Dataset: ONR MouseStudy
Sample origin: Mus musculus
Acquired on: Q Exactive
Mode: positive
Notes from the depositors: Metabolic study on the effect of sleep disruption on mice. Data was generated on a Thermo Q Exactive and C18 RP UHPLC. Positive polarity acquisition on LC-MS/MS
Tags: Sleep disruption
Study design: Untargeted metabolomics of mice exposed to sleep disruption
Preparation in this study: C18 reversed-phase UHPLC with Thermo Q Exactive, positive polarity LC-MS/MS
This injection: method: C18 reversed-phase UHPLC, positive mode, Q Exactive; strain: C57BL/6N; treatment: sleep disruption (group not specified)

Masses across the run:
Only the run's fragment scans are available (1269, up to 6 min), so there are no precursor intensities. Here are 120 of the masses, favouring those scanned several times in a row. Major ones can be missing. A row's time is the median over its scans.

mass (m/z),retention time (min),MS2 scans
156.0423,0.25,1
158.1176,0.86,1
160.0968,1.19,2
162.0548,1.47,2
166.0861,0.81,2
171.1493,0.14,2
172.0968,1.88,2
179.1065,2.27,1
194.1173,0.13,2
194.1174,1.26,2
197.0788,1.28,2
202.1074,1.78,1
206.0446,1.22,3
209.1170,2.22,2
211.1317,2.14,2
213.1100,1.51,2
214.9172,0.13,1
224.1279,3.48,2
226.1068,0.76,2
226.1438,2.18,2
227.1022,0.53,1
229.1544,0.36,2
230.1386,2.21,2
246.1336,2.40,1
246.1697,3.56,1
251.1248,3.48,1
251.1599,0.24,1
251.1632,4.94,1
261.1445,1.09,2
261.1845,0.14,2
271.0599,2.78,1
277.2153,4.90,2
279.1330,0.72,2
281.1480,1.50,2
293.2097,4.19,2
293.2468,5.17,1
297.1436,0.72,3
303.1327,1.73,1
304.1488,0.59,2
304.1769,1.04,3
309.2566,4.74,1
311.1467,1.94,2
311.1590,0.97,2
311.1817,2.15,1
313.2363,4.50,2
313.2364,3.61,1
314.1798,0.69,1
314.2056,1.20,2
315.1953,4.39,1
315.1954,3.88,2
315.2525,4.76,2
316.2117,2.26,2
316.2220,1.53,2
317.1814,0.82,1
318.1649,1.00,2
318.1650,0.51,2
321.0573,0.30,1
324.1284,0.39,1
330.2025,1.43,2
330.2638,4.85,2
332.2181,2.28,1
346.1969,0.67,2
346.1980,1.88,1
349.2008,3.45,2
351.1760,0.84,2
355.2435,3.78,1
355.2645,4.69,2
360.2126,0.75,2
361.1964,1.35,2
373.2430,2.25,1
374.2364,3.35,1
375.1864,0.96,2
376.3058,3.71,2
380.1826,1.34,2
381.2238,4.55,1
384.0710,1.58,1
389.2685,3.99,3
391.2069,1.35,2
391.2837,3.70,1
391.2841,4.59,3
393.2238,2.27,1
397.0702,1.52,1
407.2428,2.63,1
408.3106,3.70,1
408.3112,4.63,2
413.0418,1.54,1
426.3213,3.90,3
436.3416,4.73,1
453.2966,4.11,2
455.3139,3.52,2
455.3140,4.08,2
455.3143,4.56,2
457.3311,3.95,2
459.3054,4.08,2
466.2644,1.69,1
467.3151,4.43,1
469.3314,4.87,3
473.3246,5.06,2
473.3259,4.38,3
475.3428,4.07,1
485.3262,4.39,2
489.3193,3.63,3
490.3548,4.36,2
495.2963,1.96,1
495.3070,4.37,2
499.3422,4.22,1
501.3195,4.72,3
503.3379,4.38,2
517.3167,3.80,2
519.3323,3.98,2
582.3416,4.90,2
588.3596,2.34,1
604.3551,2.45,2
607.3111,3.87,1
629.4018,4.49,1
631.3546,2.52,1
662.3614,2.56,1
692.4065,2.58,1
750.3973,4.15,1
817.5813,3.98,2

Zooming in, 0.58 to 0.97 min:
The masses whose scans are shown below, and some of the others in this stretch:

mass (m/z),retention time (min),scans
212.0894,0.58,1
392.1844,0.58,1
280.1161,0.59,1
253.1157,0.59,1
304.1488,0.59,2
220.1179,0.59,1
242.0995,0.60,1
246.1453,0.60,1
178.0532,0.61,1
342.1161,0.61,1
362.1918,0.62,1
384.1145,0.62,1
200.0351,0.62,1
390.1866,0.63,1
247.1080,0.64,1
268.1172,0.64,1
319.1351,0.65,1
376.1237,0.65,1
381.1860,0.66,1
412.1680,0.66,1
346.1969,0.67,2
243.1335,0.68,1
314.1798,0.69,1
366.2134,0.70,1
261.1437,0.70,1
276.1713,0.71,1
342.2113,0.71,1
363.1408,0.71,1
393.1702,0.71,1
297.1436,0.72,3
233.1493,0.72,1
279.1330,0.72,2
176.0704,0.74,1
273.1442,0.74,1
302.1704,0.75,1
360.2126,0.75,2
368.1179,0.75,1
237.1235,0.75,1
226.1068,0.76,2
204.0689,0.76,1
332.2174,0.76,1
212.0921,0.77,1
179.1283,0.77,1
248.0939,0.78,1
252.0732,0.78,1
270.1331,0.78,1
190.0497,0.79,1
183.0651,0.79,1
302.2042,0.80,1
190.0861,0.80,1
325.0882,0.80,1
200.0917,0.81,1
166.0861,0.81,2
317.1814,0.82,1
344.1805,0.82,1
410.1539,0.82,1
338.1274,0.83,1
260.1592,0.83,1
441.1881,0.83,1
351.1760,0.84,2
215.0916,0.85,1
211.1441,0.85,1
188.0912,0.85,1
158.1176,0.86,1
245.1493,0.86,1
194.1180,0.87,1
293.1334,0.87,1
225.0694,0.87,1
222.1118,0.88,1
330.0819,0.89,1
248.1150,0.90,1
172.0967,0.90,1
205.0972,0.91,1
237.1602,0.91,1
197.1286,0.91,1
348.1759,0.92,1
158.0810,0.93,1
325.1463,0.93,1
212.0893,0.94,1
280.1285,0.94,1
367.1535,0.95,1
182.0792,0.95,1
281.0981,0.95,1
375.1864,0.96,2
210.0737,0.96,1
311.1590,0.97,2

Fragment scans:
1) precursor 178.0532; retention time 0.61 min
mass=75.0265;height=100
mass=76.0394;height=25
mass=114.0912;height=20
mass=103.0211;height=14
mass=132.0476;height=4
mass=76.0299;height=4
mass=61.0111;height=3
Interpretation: Composition C6H12NO3S+; not identified further.
Peaks:
75.0265: C3H7S+ (C3H5NO3 lost)
76.0394: C2H6NO2+ (C4H6OS lost)
103.0211: C4H7OS+ (C2H5NO2 lost)
114.0912: C6H12NO+ (O2S lost)
132.0476: C5H10NOS+ (CH2O2 lost)

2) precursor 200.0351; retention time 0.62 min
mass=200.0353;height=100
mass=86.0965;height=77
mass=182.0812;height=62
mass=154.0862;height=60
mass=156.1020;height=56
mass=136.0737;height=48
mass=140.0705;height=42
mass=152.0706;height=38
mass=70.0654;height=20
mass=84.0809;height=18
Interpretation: Composition C6H11NNaO3S+; not identified further. This ion alone may not settle the call. Some main peaks are unassigned, so the spectrum may be mixed.

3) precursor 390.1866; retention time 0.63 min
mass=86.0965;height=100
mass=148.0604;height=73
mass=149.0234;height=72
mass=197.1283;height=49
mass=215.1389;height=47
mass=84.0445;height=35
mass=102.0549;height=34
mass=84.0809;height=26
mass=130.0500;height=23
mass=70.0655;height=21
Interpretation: [M+H]+ of C16H27N3O8; a weak lead is Leu-Glu-Glu, CC(C)CC(N)C(=O)NC(CCC(=O)O)C(=O)NC(CCC(=O)O)C(=O)O or something close to it.
Peaks:
70.0655: C4H8N+
84.0445: C4H6NO+
84.0809: C5H10N+
86.0965: C5H12N+
102.0549: C4H8NO2+
130.0500: C5H8NO3+
148.0604: C5H10NO4+
149.0234: C8H5O3+
197.1283: C10H17N2O2+ (C6H11NO6 lost)
215.1389: C10H19N2O3+ (C6H9NO5 lost)
Structure candidates for C16H27N3O8 [M+H]+, most likely first:
12% Leu-Glu-Glu, CC(C)CC(N)C(=O)NC(CCC(=O)O)C(=O)NC(CCC(=O)O)C(=O)O
88% something else

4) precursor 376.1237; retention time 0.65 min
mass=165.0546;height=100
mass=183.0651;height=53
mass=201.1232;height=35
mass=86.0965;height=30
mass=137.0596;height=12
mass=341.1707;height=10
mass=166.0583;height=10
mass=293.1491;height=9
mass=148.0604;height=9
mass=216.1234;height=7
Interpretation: Composition C15H22NO10+; not identified further.
Peaks:
137.0596: C8H9O2+
165.0546: C9H9O3+
183.0651: C9H11O4+ (C6H11NO6 lost)
216.1234: C10H18NO4+ (C5H4O6 lost)

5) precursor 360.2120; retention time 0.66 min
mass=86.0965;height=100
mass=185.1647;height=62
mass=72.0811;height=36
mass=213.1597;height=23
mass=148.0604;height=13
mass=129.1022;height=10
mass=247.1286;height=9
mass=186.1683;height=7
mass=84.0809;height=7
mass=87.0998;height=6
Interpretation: Likely formula C16H29N3O6 ([M+H]+, ion C16H30N3O6+). This scan alone may not settle the call.
Peaks:
72.0811: C4H10N+
84.0809: C5H10N+
86.0965: C5H12N+
129.1022: C6H13N2O+
148.0604: C5H10NO4+
185.1647: C10H21N2O+ (C6H9NO5 lost)
213.1597: C11H21N2O2+ (C5H9NO4 lost)
247.1286: C10H19N2O5+ (C6H11NO lost)
Structure candidates for C16H29N3O6 [M+H]+, most likely first:
5% Val-Ile-Glu, CCC(C)C(NC(=O)C(N)C(C)C)C(=O)NC(CCC(=O)O)C(=O)O
4% Leu-Val-Glu, CC(C)CC(N)C(=O)NC(C(=O)NC(CCC(=O)O)C(=O)O)C(C)C
3% Ile-Val-Glu, CCC(C)C(N)C(=O)NC(C(=O)NC(CCC(=O)O)C(=O)O)C(C)C
88% something else

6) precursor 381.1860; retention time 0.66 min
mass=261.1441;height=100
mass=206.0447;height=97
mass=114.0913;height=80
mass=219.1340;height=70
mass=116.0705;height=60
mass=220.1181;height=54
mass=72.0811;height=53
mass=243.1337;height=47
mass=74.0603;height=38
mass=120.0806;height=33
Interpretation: Likely formula C15H28N2O9 ([M+H]+, ion C15H29N2O9+).
Peaks:
72.0811: C4H10N+
74.0603: C3H8NO+
114.0913: C6H12NO+
116.0705: C5H10NO2+
120.0806: C8H10N+
206.0447: C10H8NO4+
219.1340: C9H19N2O4+ (C6H10O5 lost)
220.1181: C9H18NO5+ (C6H11NO4 lost)
243.1337: C11H19N2O4+ (C4H10O5 lost)
261.1441: C11H21N2O5+ (C4H8O4 lost)

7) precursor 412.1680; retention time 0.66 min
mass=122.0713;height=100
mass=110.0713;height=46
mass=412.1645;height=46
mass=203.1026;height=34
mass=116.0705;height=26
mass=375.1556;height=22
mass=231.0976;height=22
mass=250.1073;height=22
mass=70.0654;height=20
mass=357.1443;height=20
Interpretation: Appears at about the same time as scan 3, and the two masses fit one molecule, C16H27N3O8, as [M+H]+ there and [M+Na]+ here. The ion is then C16H27N3NaO8+.
Peaks:
70.0654: C4H8N+
110.0713: C5H8N3+
116.0705: C5H10NO2+
122.0713: C6H8N3+
203.1026: C8H15N2O4+
231.0976: C9H15N2O5+ (C7H12NNaO3 lost)
250.1073: C13H16NO4+
412.1645: precursor

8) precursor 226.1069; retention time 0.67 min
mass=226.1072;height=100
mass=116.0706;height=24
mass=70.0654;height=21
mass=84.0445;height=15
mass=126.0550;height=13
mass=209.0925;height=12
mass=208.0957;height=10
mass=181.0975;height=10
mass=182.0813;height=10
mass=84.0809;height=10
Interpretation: Likely formula C11H15NO4 ([M+H]+, ion C11H16NO4+).
Peaks:
70.0654: C4H8N+ (C7H8O4 lost)
84.0445: C4H6NO+ (C7H10O3 lost)
84.0809: C5H10N+ (C6H6O4 lost)
116.0706: C5H10NO2+ (C6H6O2 lost)
126.0550: C6H8NO2+ (C5H8O2 lost)
182.0813: C9H12NO3+ (C2H4O lost)
208.0957: C11H14NO3+ (H2O lost)
226.1072: precursor

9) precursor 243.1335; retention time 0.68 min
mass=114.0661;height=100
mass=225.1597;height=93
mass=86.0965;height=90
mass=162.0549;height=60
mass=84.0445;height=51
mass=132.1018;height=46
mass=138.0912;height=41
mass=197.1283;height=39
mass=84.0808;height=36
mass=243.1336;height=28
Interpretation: Composition C11H19N2O4+; not identified further. Class: Carboxylic acids and derivatives.
Peaks:
84.0445: C4H6NO+ (C7H13NO3 lost)
84.0808: C5H10N+ (C6H9NO4 lost)
86.0965: C5H12N+ (C6H7NO4 lost)
132.1018: C6H14NO2+ (C5H5NO2 lost)
138.0912: C8H12NO+ (C3H7NO3 lost)
162.0549: C9H8NO2+
197.1283: C10H17N2O2+ (CH2O2 lost)
243.1336: precursor

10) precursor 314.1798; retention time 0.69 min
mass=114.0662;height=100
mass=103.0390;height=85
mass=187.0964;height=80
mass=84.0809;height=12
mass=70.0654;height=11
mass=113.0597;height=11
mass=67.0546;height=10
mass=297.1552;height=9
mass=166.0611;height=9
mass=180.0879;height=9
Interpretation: Ion formula probably C12H28NO8+. The call may need more than this one scan.
Peaks:
67.0546: C5H7+
103.0390: C4H7O3+
113.0597: C6H9O2+
187.0964: C9H15O4+
297.1552: C12H25O8+ (NH3 lost)

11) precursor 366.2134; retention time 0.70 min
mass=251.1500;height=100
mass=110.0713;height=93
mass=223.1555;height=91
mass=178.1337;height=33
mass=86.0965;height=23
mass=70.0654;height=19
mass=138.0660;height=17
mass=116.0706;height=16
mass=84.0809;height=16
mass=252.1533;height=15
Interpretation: Likely formula C17H27N5O4 ([M+H]+, ion C17H28N5O4+).
Peaks:
70.0654: C4H8N+
84.0809: C5H10N+
86.0965: C5H12N+
110.0713: C5H8N3+
116.0706: C5H10NO2+
138.0660: C6H8N3O+
178.1337: C10H16N3+ (C7H12N2O4 lost)
223.1555: C11H19N4O+ (C6H9NO3 lost)
251.1500: C12H19N4O2+ (C5H9NO2 lost)
Structure candidates for C17H27N5O4 [M+H]+, most likely first:
44% CC(C)CC(NC(=O)C(N)Cc1cnc[nH]1)C(=O)N1CCCC1C(=O)O
16% CCC(C)C(NC(=O)C(N)Cc1cnc[nH]1)C(=O)N1CCCC1C(=O)O
40% something else

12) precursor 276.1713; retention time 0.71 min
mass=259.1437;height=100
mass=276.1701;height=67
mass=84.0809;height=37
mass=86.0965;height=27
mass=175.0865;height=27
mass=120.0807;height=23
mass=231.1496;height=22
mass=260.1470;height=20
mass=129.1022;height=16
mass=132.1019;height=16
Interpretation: Ion formula probably C15H22N3O2+.
Peaks:
84.0809: C5H10N+ (C10H12N2O2 lost)
86.0965: C5H12N+ (C10H10N2O2 lost)
120.0807: C8H10N+ (C7H12N2O2 lost)
129.1022: C6H13N2O+ (C9H9NO lost)
132.1019: C6H14NO2+ (C9H8N2 lost)
175.0865: C10H11N2O+ (C5H11NO lost)
231.1496: C14H19N2O+ (CH3NO lost)
259.1437: C15H19N2O2+ (NH3 lost)
276.1701: precursor

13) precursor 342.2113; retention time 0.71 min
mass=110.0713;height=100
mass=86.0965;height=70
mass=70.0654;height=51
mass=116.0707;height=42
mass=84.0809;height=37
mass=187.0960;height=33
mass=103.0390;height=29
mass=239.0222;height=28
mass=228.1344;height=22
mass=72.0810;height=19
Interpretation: Low-mass fragments fit 116.0707 C5H10NO2+, 103.0390 C4H7O3+, 86.0965 C5H12N+, 84.0809 C5H10N+, 72.0810 C4H10N+, 70.0654 C4H8N+.

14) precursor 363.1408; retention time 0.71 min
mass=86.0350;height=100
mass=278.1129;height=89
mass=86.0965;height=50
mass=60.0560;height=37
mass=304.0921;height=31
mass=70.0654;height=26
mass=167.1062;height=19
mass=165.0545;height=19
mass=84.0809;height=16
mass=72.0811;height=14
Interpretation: Low-mass fragments fit 86.0965 C5H12N+, 84.0809 C5H10N+, 72.0811 C4H10N+, 70.0654 C4H8N+.

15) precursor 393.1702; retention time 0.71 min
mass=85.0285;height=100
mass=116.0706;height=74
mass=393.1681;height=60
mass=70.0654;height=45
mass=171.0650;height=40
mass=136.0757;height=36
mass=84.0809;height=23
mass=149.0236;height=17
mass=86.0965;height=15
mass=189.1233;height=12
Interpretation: Low-mass fragments fit 116.0706 C5H10NO2+, 86.0965 C5H12N+, 85.0285 C4H5O2+, 84.0809 C5H10N+, 70.0654 C4H8N+.

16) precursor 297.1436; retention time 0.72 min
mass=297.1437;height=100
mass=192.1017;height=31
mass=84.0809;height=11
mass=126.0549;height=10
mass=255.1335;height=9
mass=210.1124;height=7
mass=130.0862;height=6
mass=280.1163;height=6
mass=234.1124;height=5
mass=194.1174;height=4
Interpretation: Composition C14H21N2O5+; not identified further. This scan alone may not settle the call.
Peaks:
84.0809: C5H10N+
126.0549: C6H8NO2+ (C8H13NO3 lost)
130.0862: C6H12NO2+ (C8H9NO3 lost)
192.1017: C11H14NO2+ (C3H7NO3 lost)
194.1174: C11H16NO2+ (C3H5NO3 lost)
210.1124: C11H16NO3+ (C3H5NO2 lost)
234.1124: C13H16NO3+ (CH5NO2 lost)
255.1335: C12H19N2O4+ (C2H2O lost)
280.1163: C14H18NO5+ (NH3 lost)
297.1437: precursor

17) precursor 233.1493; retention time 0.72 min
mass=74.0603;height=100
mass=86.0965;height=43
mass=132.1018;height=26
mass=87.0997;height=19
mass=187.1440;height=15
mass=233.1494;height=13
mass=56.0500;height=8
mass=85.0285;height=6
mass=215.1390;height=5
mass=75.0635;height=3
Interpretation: Likely formula C10H20N2O4 ([M+H]+, ion C10H21N2O4+). Class: Carboxylic acids and derivatives.
Peaks:
56.0500: C3H6N+ (C7H15NO4 lost)
74.0603: C3H8NO+ (C7H13NO3 lost)
85.0285: C4H5O2+ (C6H16N2O2 lost)
86.0965: C5H12N+ (C5H9NO4 lost)
132.1018: C6H14NO2+ (C4H7NO2 lost)
187.1440: C9H19N2O2+ (CH2O2 lost)
215.1390: C10H19N2O3+ (H2O lost)
233.1494: precursor

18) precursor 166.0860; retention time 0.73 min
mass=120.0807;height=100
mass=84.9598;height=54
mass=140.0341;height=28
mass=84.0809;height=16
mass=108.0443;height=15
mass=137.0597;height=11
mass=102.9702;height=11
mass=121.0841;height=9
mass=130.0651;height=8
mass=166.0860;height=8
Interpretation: Composition C9H12NO2+; not identified further. Possibly formed in the source.
Peaks:
84.0809: C5H10N+ (C4H2O2 lost)
108.0443: C6H6NO+ (C3H6O lost)
120.0807: C8H10N+ (CH2O2 lost)
130.0651: C9H8N+ (2 H2O lost)
137.0597: C8H9O2+ (CH3N lost)
166.0860: precursor

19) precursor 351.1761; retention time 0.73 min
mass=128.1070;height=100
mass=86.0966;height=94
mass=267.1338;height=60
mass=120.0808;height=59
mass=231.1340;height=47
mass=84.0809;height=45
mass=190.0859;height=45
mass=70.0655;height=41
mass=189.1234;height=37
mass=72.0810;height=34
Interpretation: Ion formula probably C14H27N2O8+.
Peaks:
70.0655: C4H8N+
72.0810: C4H10N+
84.0809: C5H10N+
86.0966: C5H12N+
120.0808: C8H10N+
128.1070: C7H14NO+
189.1234: C8H17N2O3+ (C6H10O5 lost)
190.0859: C11H12NO2+
231.1340: C10H19N2O4+ (C4H8O4 lost)
267.1338: C13H19N2O4+

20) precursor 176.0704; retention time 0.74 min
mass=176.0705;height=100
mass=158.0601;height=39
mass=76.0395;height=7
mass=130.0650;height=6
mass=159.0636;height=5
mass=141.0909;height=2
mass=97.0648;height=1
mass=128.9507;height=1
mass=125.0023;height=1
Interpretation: Composition C10H10NO2+; not identified further. Class: Quinolines and derivatives.
Peaks:
76.0395: C2H6NO2+ (C8H4 lost)
130.0650: C9H8N+ (CH2O2 lost)
158.0601: C10H8NO+ (H2O lost)
176.0705: precursor

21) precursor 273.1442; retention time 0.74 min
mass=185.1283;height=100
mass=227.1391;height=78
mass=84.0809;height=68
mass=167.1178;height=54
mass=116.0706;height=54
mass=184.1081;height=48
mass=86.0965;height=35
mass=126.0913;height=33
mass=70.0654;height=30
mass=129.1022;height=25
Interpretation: Likely formula C12H20N2O5 ([M+H]+, ion C12H21N2O5+).
Peaks:
70.0654: C4H8N+
84.0809: C5H10N+ (C7H11NO5 lost)
86.0965: C5H12N+ (C7H9NO5 lost)
116.0706: C5H10NO2+ (C7H11NO3 lost)
126.0913: C7H12NO+ (C5H9NO4 lost)
129.1022: C6H13N2O+ (C6H8O4 lost)
167.1178: C9H15N2O+ (C3H6O4 lost)
185.1283: C9H17N2O2+ (C3H4O3 lost)
227.1391: C11H19N2O3+ (CH2O2 lost)
Structure candidates for C12H20N2O5 [M+H]+, most likely first:
50% 2-acetamido-6-(4-hydroxy-2-oxopyrrolidin-1-yl)hexanoic acid, CC(=O)NC(CCCCN1CC(O)CC1=O)C(=O)O
50% something else

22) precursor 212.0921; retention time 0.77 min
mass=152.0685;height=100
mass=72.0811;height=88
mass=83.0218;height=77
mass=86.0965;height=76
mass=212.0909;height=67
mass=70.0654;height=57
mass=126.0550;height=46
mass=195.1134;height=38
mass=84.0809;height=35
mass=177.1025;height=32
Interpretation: Ion formula probably C10H14NO4+.
Peaks:
70.0654: C4H8N+ (C6H6O4 lost)
72.0811: C4H10N+ (C6H4O4 lost)
84.0809: C5H10N+ (C5H4O4 lost)
126.0550: C6H8NO2+ (C4H6O2 lost)
212.0909: precursor
Structure candidates for C10H13NO4 [M+H]+, most likely first:
7% methyl 3-hydroxytyrosinate, COC(=O)C(N)Cc1ccc(O)c(O)c1
3% Farinomalein, CC(C)C1=CC(=O)N(CCC(=O)O)C1=O
90% something else

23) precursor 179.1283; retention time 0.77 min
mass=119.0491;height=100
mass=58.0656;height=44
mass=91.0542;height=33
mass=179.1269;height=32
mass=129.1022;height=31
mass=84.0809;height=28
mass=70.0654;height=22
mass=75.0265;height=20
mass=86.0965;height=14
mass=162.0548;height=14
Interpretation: Ion formula probably C9H15N4+. The call may need more than this one scan.

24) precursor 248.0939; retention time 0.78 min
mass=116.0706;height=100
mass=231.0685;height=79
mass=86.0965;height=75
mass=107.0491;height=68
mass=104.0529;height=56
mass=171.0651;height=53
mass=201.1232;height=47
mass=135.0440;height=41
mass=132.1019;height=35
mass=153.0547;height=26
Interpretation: Composition C10H18NO4S+; not identified further.
Peaks:
107.0491: C7H7O+
135.0440: C8H7O2+
153.0547: C8H9O3+
171.0651: C8H11O4+ (C2H7NS lost)
231.0685: C10H15O4S+ (NH3 lost)

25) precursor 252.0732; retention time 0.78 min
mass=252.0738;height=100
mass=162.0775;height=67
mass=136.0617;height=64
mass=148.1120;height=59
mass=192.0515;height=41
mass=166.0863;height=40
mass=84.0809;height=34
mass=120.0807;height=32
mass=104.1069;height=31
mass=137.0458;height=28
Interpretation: Likely formula C9H9N5O4 ([M+H]+, ion C9H10N5O4+).
Peaks:
136.0617: C5H6N5+ (C4H4O4 lost)
137.0458: C5H5N4O+ (C4H5NO3 lost)
162.0775: C7H8N5+ (C2H2O4 lost)
192.0515: C7H6N5O2+ (C2H4O2 lost)
252.0738: precursor
Structure candidates for C9H9N5O4 [M+H]+, most likely first:
44% 2-(9H-purin-6-ylamino)butanedioic acid, O=C(O)CC(Nc1ncnc2[nH]cnc12)C(=O)O
56% something else

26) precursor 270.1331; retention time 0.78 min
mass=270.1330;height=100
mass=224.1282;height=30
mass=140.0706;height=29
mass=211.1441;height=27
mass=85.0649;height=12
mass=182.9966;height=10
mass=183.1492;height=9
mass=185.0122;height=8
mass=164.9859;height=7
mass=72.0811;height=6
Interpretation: Composition C13H20NO5+; not identified further. This ion alone may not settle the call.
Peaks:
72.0811: C4H10N+ (C9H10O5 lost)
85.0649: C5H9O+ (C8H11NO4 lost)
140.0706: C7H10NO2+ (C6H10O3 lost)
224.1282: C12H18NO3+ (CH2O2 lost)
270.1330: precursor

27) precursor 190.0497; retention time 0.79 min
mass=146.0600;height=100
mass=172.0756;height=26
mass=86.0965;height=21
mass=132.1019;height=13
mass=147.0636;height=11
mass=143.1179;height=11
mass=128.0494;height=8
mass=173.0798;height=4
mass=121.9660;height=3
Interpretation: Likely formula C10H7NO3 ([M+H]+, ion C10H8NO3+).
Peaks:
128.0494: C9H6N+ (CH2O3 lost)
146.0600: C9H8NO+ (CO2 lost)

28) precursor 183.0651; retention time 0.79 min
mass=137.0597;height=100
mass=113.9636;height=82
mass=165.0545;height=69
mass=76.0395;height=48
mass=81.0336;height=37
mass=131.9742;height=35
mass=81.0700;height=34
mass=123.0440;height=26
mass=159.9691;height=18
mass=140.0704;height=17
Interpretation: Composition C9H11O4+; not identified further. Possibly formed in the source.
Peaks:
81.0336: C5H5O+ (C4H6O3 lost)
81.0700: C6H9+ (C3H2O4 lost)
123.0440: C7H7O2+ (C2H4O2 lost)
137.0597: C8H9O2+ (CH2O2 lost)
165.0545: C9H9O3+ (H2O lost)

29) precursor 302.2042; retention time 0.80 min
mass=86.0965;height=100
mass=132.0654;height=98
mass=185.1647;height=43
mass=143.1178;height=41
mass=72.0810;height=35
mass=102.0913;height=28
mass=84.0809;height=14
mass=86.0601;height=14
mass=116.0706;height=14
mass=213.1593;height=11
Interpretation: Low-mass fragments fit 86.0965 C5H12N+, 86.0601 C4H8NO+, 84.0809 C5H10N+, 72.0810 C4H10N+.

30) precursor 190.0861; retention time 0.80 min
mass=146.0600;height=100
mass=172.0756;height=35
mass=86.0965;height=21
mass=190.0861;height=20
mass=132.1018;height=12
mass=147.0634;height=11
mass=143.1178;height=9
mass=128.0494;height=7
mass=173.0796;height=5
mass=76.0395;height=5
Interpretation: Likely formula C11H11NO2 ([M+H]+, ion C11H12NO2+).
Peaks:
76.0395: C2H6NO2+ (C9H6 lost)
128.0494: C9H6N+ (C2H6O2 lost)
146.0600: C9H8NO+ (C2H4O lost)
172.0756: C11H10NO+ (H2O lost)
190.0861: precursor

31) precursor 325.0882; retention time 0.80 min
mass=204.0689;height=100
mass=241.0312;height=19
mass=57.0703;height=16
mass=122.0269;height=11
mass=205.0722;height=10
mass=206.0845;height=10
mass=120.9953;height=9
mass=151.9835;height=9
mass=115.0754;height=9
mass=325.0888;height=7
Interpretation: Likely formula C11H20N2O5S2 ([M+H]+, ion C11H21N2O5S2+).
Peaks:
57.0703: C4H9+
115.0754: C6H11O2+
120.9953: C3H5O3S+
122.0269: C3H8NO2S+
151.9835: C3H6NO2S2+ (C8H15NO3 lost)
204.0689: C8H14NO3S+ (C3H7NO2S lost)
206.0845: C8H16NO3S+ (C3H5NO2S lost)
241.0312: C6H13N2O4S2+ (C5H8O lost)
325.0888: precursor
Structure candidates for C11H20N2O5S2 [M+H]+, most likely first:
22% CCCCC(=O)NC(CSSCC(N)C(=O)O)C(=O)O (in silico)
78% something else

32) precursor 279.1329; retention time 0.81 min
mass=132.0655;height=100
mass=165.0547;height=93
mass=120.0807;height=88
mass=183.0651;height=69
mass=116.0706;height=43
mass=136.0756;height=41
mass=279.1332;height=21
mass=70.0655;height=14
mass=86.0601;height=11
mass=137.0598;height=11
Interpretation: Likely formula C14H18N2O4 ([M+H]+, ion C14H19N2O4+). This scan alone may not settle the call.
Peaks:
70.0655: C4H8N+
86.0601: C4H8NO+ (C10H11NO3 lost)
116.0706: C5H10NO2+ (C9H9NO2 lost)
120.0807: C8H10N+ (C6H9NO4 lost)
132.0655: C5H10NO3+ (C9H9NO lost)
136.0756: C8H10NO+ (C6H9NO3 lost)
137.0598: C8H9O2+ (C6H10N2O2 lost)
165.0547: C9H9O3+ (C5H10N2O lost)
183.0651: C9H11O4+ (C5H8N2 lost)
279.1332: precursor
Structure candidates for C14H18N2O4 [M+H]+, most likely first:
28% NC(Cc1ccccc1)C(=O)N1CC(O)CC1C(=O)O
72% something else

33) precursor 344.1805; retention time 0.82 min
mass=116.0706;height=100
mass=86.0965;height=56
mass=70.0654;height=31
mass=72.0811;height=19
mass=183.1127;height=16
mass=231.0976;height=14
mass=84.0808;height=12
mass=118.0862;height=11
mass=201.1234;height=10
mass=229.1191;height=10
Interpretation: Likely formula C15H25N3O6 ([M+H]+, ion C15H26N3O6+). This scan alone may not settle the call.
Peaks:
70.0654: C4H8N+
72.0811: C4H10N+
84.0808: C5H10N+
86.0965: C5H12N+
116.0706: C5H10NO2+
118.0862: C5H12NO2+
183.1127: C9H15N2O2+ (C6H11NO4 lost)
201.1234: C9H17N2O3+ (C6H9NO3 lost)
229.1191: C10H17N2O4+ (C5H9NO2 lost)
231.0976: C9H15N2O5+ (C6H11NO lost)

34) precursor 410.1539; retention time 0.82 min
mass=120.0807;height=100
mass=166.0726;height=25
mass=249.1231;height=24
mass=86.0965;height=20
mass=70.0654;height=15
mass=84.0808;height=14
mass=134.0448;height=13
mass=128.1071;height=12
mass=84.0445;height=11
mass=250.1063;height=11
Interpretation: [M+H]+ of C18H23N3O8; a weak lead is Phe-Asp-Glu, NC(Cc1ccccc1)C(=O)NC(CC(=O)O)C(=O)NC(CCC(=O)O)C(=O)O or something close to it.
Peaks:
70.0654: C4H8N+
84.0445: C4H6NO+
84.0808: C5H10N+
86.0965: C5H12N+
120.0807: C8H10N+
128.1071: C7H14NO+
134.0448: C4H8NO4+
249.1231: C13H17N2O3+ (C5H7NO5 lost)
250.1063: C13H16NO4+ (C5H8N2O4 lost)
Structure candidates for C18H23N3O8 [M+H]+, most likely first:
14% Phe-Asp-Glu, NC(Cc1ccccc1)C(=O)NC(CC(=O)O)C(=O)NC(CCC(=O)O)C(=O)O
86% something else

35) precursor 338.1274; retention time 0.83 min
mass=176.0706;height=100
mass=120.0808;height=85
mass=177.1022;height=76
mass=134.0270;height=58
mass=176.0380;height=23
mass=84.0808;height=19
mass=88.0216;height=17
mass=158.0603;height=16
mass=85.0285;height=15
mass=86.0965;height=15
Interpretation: Low-mass fragments fit 120.0808 C8H10N+, 86.0965 C5H12N+, 85.0285 C4H5O2+, 84.0808 C5H10N+.

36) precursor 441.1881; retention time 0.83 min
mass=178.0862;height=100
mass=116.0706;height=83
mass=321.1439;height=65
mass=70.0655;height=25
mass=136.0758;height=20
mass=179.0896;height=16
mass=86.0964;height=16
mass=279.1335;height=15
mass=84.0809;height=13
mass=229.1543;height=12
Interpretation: Likely formula C20H28N2O9 ([M+H]+, ion C20H29N2O9+). Class: Carboxylic acids and derivatives.
Peaks:
70.0655: C4H8N+
84.0809: C5H10N+
86.0964: C5H12N+
116.0706: C5H10NO2+
136.0758: C8H10NO+
178.0862: C10H12NO2+
229.1543: C11H21N2O3+
279.1335: C14H19N2O4+ (C6H10O5 lost)
321.1439: C16H21N2O5+ (C4H8O4 lost)

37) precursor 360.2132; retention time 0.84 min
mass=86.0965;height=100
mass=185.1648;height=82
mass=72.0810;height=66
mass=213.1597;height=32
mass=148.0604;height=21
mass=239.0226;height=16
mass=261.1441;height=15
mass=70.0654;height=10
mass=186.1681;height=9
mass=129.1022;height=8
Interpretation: [M+H]+ of C16H29N3O6; a weak lead is Leu-Val-Glu, CC(C)CC(N)C(=O)NC(C(=O)NC(CCC(=O)O)C(=O)O)C(C)C or something close to it. Class: Polypeptides.
Peaks:
70.0654: C4H8N+
72.0810: C4H10N+
86.0965: C5H12N+
129.1022: C6H13N2O+
148.0604: C5H10NO4+
185.1648: C10H21N2O+ (C6H9NO5 lost)
213.1597: C11H21N2O2+ (C5H9NO4 lost)
261.1441: C11H21N2O5+ (C5H9NO lost)
Structure candidates for C16H29N3O6 [M+H]+, most likely first:
8% Leu-Val-Glu, CC(C)CC(N)C(=O)NC(C(=O)NC(CCC(=O)O)C(=O)O)C(C)C
6% Val-Leu-Glu, CC(C)CC(NC(=O)C(N)C(C)C)C(=O)NC(CCC(=O)O)C(=O)O
86% something else

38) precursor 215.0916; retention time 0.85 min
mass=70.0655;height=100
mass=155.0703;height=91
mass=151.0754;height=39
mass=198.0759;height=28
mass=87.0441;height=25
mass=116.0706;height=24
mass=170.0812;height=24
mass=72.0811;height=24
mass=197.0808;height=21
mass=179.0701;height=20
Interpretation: Neutral losses: H2O to 197.0808, 2 H2O to 179.0701, C2H4O2 to 155.0703, CH2O2 + H2O to 151.0754. Low-mass fragments fit 87.0441 C4H7O2+, 72.0811 C4H10N+, 70.0655 C4H8N+.

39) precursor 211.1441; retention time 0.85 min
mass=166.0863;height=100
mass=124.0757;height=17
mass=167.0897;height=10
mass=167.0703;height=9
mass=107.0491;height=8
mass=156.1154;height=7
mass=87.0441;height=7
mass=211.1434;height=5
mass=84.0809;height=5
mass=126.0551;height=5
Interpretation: Likely formula C11H15NO2 ([M+NH4]+, ion C11H19N2O2+).
Peaks:
84.0809: C5H10N+ (C6H9NO2 lost)
87.0441: C4H7O2+ (C7H12N2 lost)
107.0491: C7H7O+ (C4H12N2O lost)
124.0757: C7H10NO+ (C4H9NO lost)
126.0551: C6H8NO2+ (C5H11N lost)
166.0863: C9H12NO2+ (C2H7N lost)
211.1434: precursor

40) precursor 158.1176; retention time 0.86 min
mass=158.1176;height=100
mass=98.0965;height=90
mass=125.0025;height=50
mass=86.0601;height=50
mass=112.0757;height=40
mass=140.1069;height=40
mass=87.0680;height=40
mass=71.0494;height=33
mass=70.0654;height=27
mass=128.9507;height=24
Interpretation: Likely formula C8H15NO2 ([M+H]+, ion C8H16NO2+).
Peaks:
70.0654: C4H8N+ (C4H8O2 lost)
71.0494: C4H7O+ (C4H9NO lost)
86.0601: C4H8NO+ (C4H8O lost)
98.0965: C6H12N+ (C2H4O2 lost)
112.0757: C6H10NO+ (C2H6O lost)
140.1069: C8H14NO+ (H2O lost)
158.1176: precursor

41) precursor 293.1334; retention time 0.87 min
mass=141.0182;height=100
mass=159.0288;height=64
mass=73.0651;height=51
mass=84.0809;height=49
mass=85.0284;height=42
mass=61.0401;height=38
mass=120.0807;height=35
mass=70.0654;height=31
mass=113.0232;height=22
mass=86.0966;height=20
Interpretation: Low-mass fragments fit 120.0807 C8H10N+, 113.0232 C5H5O3+, 86.0966 C5H12N+, 85.0284 C4H5O2+, 84.0809 C5H10N+, 73.0651 C4H9O+, 70.0654 C4H8N+.

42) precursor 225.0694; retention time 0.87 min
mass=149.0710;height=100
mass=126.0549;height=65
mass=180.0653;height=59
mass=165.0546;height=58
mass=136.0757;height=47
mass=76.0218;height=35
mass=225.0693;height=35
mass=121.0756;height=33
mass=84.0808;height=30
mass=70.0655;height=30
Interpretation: Likely formula C10H12N2O2S ([M+H]+, ion C10H13N2O2S+). This scan alone may not settle the call.
Peaks:
70.0655: C4H8N+ (C6H5NO2S lost)
76.0218: C2H6NS+ (C8H7NO2 lost)
84.0808: C5H10N+ (C5H3NO2S lost)
121.0756: C7H9N2+ (C3H4O2S lost)
126.0549: C6H8NO2+ (C4H5NS lost)
136.0757: C8H10NO+ (C2H3NOS lost)
149.0710: C8H9N2O+ (C2H4OS lost)
225.0693: precursor

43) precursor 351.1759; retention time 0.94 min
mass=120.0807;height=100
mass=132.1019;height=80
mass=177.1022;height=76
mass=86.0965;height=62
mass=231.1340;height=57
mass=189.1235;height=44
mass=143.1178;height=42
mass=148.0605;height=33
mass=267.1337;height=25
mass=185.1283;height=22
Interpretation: Ion formula probably C14H27N2O8+.
Peaks:
86.0965: C5H12N+
120.0807: C8H10N+
132.1019: C6H14NO2+
143.1178: C7H15N2O+
148.0605: C5H10NO4+
177.1022: C10H13N2O+
185.1283: C9H17N2O2+ (C5H10O6 lost)
189.1235: C8H17N2O3+ (C6H10O5 lost)
231.1340: C10H19N2O4+ (C4H8O4 lost)
267.1337: C13H19N2O4+

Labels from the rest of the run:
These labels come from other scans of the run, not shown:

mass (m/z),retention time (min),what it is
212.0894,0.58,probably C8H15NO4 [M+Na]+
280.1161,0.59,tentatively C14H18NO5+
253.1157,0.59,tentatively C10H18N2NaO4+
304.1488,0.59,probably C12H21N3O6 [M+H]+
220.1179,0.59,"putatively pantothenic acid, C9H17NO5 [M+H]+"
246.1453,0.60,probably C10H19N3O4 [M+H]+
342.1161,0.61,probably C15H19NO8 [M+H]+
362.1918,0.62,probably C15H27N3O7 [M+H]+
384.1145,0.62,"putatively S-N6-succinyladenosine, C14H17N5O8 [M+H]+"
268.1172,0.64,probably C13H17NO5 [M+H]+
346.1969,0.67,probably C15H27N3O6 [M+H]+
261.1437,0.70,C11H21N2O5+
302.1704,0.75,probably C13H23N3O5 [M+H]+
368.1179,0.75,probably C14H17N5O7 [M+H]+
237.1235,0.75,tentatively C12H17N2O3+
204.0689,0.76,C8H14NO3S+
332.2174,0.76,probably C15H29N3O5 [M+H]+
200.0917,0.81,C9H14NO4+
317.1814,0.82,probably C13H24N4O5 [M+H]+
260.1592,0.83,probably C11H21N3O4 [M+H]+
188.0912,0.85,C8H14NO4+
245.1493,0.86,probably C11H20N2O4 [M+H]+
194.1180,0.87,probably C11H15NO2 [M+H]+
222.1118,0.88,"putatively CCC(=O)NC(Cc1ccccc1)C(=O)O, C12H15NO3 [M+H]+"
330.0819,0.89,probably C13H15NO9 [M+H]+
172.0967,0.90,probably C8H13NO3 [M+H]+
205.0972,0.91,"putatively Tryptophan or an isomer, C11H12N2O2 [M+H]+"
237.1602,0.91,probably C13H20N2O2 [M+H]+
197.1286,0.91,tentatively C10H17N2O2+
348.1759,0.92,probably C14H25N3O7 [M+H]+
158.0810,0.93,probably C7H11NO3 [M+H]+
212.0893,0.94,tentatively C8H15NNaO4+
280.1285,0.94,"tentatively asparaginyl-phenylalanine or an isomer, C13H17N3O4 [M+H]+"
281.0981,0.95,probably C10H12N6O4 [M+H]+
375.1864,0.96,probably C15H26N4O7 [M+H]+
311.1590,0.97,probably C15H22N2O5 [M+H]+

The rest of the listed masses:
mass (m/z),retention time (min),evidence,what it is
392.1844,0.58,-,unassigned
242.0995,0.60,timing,probably [M+Na]+ of the molecule that gives 220.1179 (putatively pantothenic acid)
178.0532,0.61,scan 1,C6H12NO3S+
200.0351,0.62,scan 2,probably C6H11NNaO3S+ (the spectrum may be mixed)
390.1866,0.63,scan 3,"tentatively Leu-Glu-Glu or an isomer, C16H27N3O8 [M+H]+"
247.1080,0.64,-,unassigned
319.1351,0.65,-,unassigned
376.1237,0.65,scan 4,C15H22NO10+
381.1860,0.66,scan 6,probably C15H28N2O9 [M+H]+
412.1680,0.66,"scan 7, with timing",probably [M+Na]+ of the molecule that gives 390.1866 (tentatively Leu-Glu-Glu or an isomer)
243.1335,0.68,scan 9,C11H19N2O4+
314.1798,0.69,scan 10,tentatively C12H28NO8+
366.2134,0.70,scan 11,probably C17H27N5O4 [M+H]+
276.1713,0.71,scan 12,tentatively C15H22N3O2+
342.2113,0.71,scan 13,unassigned
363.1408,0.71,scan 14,unassigned
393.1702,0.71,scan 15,unassigned
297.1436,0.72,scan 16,probably C14H21N2O5+
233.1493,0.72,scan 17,probably C10H20N2O4 [M+H]+
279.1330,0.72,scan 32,probably C14H18N2O4 [M+H]+
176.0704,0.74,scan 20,C10H10NO2+
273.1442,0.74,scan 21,probably C12H20N2O5 [M+H]+
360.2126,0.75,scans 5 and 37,"tentatively Leu-Val-Glu or an isomer, C16H29N3O6 [M+H]+"
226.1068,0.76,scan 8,probably C11H15NO4 [M+H]+
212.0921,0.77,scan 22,tentatively C10H14NO4+
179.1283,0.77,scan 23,tentatively C9H15N4+
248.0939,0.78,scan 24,C10H18NO4S+
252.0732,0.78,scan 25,probably C9H9N5O4 [M+H]+
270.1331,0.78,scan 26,probably C13H20NO5+
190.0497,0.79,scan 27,probably C10H7NO3 [M+H]+
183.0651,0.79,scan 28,C9H11O4+
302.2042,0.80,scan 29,unassigned
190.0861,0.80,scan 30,probably C11H11NO2 [M+H]+
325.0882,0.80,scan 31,probably C11H20N2O5S2 [M+H]+
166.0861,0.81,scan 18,C9H12NO2+
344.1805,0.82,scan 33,probably C15H25N3O6 [M+H]+
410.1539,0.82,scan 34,"tentatively Phe-Asp-Glu or an isomer, C18H23N3O8 [M+H]+"
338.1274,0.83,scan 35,unassigned
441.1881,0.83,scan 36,probably C20H28N2O9 [M+H]+
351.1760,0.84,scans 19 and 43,tentatively C14H27N2O8+
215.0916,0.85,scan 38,unassigned
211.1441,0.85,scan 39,probably C11H15NO2 [M+NH4]+
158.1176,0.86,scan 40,probably C8H15NO2 [M+H]+
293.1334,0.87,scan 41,unassigned
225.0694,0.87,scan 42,probably C10H12N2O2S [M+H]+
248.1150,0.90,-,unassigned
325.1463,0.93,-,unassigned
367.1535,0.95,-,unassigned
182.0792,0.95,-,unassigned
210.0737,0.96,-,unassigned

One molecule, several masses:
- At 0.59 min, 2 masses probably come from one molecule, putatively pantothenic acid (C9H17NO5): 220.1179 [M+H]+ and 242.0995 [M+Na]+.
- At 0.63 min, 2 masses probably come from one molecule, tentatively Leu-Glu-Glu or an isomer (C16H27N3O8): 390.1866 [M+H]+ and 412.1680 [M+Na]+.